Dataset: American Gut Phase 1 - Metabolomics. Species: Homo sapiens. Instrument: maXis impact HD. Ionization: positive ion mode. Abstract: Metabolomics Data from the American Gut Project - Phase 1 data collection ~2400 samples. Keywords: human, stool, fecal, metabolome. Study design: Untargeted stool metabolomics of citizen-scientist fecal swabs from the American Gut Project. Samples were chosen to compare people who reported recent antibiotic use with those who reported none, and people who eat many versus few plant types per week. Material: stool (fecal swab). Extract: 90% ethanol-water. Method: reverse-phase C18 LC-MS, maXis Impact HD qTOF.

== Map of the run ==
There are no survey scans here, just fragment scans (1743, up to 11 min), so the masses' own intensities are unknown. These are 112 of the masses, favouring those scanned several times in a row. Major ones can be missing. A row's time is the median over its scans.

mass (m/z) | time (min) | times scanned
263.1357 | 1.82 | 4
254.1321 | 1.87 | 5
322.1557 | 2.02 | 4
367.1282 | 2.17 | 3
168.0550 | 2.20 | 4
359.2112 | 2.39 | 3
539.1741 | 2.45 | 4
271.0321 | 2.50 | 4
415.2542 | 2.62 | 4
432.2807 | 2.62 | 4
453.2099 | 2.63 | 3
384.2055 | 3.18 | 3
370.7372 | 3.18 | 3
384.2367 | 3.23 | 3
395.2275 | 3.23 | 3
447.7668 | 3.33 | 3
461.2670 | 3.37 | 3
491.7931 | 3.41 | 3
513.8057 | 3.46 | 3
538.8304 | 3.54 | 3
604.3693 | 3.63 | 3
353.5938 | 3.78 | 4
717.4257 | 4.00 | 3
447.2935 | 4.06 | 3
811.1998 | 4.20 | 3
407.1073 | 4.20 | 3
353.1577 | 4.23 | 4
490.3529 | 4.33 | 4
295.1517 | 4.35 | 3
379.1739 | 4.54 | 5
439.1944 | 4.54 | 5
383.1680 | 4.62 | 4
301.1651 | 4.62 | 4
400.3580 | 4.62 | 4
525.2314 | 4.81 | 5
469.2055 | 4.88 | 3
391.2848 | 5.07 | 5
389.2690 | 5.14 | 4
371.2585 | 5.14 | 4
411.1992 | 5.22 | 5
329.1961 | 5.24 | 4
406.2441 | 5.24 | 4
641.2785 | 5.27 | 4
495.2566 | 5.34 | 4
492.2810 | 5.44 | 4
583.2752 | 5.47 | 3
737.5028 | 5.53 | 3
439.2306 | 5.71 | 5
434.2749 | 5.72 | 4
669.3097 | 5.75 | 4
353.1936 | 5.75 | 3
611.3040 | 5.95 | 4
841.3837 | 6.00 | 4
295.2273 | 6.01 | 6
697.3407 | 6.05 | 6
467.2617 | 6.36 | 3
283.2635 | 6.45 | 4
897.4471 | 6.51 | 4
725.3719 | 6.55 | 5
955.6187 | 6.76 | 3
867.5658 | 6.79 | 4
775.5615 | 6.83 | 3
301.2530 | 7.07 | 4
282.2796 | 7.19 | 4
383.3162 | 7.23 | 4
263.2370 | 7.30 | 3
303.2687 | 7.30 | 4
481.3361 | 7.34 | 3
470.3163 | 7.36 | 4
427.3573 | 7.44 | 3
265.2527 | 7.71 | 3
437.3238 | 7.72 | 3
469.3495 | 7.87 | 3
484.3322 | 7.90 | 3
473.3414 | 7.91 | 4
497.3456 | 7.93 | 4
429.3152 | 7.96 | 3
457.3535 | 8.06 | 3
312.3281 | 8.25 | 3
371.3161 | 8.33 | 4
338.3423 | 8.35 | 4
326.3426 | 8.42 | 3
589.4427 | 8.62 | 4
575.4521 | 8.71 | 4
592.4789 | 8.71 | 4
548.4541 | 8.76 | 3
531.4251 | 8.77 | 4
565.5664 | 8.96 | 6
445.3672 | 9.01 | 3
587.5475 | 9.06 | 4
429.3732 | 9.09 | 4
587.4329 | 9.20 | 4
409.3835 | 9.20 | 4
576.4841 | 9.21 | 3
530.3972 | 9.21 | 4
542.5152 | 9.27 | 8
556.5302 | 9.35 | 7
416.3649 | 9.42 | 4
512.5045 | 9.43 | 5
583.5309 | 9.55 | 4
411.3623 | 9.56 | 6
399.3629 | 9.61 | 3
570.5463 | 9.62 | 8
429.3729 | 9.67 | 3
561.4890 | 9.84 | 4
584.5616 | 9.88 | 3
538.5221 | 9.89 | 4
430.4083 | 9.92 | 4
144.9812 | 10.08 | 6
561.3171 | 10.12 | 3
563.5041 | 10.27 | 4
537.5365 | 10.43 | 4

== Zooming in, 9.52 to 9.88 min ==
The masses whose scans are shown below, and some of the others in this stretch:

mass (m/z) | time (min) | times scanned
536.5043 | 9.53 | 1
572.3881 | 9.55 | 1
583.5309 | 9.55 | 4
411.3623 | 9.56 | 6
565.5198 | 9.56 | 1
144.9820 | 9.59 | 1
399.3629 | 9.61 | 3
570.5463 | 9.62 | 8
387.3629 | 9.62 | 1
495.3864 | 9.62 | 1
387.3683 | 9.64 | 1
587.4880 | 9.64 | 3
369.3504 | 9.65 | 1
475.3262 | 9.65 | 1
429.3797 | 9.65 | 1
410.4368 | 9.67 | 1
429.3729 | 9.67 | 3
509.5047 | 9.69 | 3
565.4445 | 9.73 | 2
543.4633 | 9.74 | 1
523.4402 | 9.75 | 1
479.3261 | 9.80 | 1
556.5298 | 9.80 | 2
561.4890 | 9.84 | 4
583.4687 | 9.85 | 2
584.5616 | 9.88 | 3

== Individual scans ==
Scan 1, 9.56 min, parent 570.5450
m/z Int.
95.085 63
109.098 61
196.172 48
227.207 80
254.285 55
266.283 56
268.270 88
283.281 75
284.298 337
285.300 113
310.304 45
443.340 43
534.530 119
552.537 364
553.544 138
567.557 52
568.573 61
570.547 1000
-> Probably Cer 35:0;O3, C35H71NO4, as [M+H]+.

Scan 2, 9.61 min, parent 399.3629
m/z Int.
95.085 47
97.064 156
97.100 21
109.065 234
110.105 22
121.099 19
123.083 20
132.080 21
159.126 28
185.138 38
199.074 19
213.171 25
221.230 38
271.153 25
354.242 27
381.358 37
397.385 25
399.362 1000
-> C28H47O+; most likely C28H46O as [M+H]+. No structure assigned. Confidence 0.83.
Peak assignments: m/z 95.085 C7H11+; m/z 97.064 C6H9O+; m/z 109.065 C7H9O+; m/z 399.362 precursor
Possible structures for C28H46O [M+H]+ (probability): 0.20 CCC(C)CCCC(C)C1CCC2C3CCC4=CC(=O)CCC4(C)C3CCC12C; 0.14 campest-4-en-3-one, CC(C)C(C)CCC(C)C1CCC2C3CCC4=CC(=O)CCC4(C)C3CCC12C; 0.04 CC(C)CCCC(C)C1CCC2C3C(C)CC4=CC(=O)CCC4(C)C3CCC12C; 0.62 other

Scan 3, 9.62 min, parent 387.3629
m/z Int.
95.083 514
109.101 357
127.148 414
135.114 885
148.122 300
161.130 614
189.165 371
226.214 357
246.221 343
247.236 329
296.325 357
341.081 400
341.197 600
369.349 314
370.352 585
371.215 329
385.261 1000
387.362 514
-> Ion formula probably C27H47O+.

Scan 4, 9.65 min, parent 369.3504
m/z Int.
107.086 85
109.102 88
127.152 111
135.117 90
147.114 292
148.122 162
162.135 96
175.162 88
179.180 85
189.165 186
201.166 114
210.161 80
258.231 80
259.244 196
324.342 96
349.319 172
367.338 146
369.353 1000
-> Composition C27H45+; not identified further. A better scan would help confirm this.

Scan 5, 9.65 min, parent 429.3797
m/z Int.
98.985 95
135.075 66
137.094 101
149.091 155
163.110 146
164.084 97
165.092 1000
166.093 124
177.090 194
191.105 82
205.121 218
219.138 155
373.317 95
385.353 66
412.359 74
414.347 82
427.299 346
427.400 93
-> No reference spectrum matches. No confident formula. Small ions: 165.092 C10H13O2+, 149.091 C5H13N2O3+.

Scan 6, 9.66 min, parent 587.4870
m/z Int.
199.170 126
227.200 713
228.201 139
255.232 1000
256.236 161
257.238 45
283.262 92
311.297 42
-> Ion formula probably C34H67O7+. A better scan would help confirm this. Confidence 0.80.
Peak assignments: m/z 199.170 C12H23O2+; m/z 227.200 C14H27O2+; m/z 255.232 C16H31O2+; m/z 283.262 C18H35O2+

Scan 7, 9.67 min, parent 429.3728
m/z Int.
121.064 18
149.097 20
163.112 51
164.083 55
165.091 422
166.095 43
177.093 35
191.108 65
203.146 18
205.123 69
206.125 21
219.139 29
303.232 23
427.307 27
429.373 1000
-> C29H49O2+; most likely C29H48O2 as [M+H]+. No structure assigned. Confidence 0.72. Likely class: Prenol lipids.
Peak assignments: m/z 121.064 C8H9O+; m/z 149.097 C10H13O+; m/z 163.112 C11H15O+; m/z 164.083 C10H12O2+•; m/z 165.091 C10H13O2+; m/z 205.123 C13H17O2+; m/z 219.139 C14H19O2+; m/z 303.232 C20H31O2+ (C9H18 lost); m/z 429.373 precursor

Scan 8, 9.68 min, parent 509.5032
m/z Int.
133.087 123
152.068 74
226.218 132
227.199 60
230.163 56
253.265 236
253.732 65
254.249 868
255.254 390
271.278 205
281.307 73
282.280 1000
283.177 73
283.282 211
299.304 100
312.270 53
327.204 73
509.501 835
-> Ion formula probably C32H65N2O2+. A better scan would help confirm this. Confidence 0.77.
Peak assignments: m/z 227.199 C14H27O2+; m/z 253.265 C16H33N2+; m/z 282.280 C18H36NO+; m/z 299.304 C18H39N2O+; m/z 509.501 precursor
Possible structures for C32H64N2O2 [M+H]+ (probability): 0.11 N-[2-(tetradecanoylamino)ethyl]hexadecanamide, CCCCCCCCCCCCCCCC(=O)NCCNC(=O)CCCCCCCCCCCCC; 0.03 N-[4-(tetradecanoylamino)butyl]tetradecanamide, CCCCCCCCCCCCCC(=O)NCCCCNC(=O)CCCCCCCCCCCCC; 0.86 other

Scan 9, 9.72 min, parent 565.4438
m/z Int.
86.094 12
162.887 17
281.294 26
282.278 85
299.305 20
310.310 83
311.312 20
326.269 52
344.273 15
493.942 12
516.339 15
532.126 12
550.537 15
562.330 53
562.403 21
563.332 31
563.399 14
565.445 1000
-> Ion formula probably C32H62NaO6+. This ion alone may not settle the call.

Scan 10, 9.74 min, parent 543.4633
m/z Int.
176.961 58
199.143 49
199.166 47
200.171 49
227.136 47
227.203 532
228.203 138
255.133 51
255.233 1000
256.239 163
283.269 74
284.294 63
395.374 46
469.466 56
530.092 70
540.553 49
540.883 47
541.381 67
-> Ion formula probably C32H63O6+. A better scan would help confirm this. Confidence 0.68.
Peak assignments: m/z 255.233 C16H31O2+

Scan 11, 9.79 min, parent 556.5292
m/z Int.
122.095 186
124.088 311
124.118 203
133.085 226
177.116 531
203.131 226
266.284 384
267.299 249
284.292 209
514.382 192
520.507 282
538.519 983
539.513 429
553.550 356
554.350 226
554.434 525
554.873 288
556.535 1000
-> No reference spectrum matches. No confident formula. Precursor loses H2O to 538.519, 2 H2O to 520.507.

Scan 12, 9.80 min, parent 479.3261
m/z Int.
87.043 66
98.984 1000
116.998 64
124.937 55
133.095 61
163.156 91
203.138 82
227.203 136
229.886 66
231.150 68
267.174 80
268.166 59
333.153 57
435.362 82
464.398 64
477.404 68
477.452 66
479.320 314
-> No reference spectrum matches. No confident formula. Small ions: 163.156 C6H19N4O+, 87.043 C4H7O2+.

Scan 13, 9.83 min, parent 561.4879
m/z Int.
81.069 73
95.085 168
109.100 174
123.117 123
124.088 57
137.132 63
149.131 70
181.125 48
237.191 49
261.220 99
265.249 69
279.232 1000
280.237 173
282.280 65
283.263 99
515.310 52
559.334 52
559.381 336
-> Ion formula probably C36H65O4+. Confidence 0.81.
Peak assignments: m/z 95.085 C7H11+; m/z 109.100 C8H13+; m/z 123.117 C9H15+; m/z 137.132 C10H17+; m/z 261.220 C18H29O+; m/z 279.232 C18H31O2+; m/z 283.263 C18H35O2+

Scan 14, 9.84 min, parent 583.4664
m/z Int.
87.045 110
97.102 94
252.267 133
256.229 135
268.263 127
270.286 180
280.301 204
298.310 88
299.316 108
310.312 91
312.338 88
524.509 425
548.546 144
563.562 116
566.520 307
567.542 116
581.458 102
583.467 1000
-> Ion formula probably C36H64NaO4+. This ion alone may not settle the call. Some main peaks are unassigned, so the spectrum may be mixed.

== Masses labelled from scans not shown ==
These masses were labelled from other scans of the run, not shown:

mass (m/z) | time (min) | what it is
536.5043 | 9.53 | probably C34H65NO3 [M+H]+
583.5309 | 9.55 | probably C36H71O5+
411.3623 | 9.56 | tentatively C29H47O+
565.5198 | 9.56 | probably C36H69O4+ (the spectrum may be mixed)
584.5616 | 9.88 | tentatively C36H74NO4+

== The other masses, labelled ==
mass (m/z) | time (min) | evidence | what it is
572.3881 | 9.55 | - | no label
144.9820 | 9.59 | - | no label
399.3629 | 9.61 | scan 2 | probably C28H46O [M+H]+
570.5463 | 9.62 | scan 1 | likely Cer 35:0;O3, C35H71NO4 [M+H]+
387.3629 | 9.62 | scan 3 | tentatively C27H47O+
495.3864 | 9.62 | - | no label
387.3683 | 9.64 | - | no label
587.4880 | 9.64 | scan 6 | tentatively C34H67O7+
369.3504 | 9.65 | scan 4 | probably C27H45+
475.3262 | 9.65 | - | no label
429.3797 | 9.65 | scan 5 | no label
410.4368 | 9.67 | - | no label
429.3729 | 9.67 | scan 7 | probably C29H48O2 [M+H]+
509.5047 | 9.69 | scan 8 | tentatively C32H65N2O2+
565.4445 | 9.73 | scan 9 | tentatively C32H62NaO6+
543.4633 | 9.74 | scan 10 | tentatively C32H63O6+
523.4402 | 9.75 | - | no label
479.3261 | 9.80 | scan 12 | no label
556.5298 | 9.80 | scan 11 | no label
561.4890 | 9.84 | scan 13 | tentatively C36H65O4+
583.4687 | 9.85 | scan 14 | tentatively C36H64NaO4+ (the spectrum may be mixed)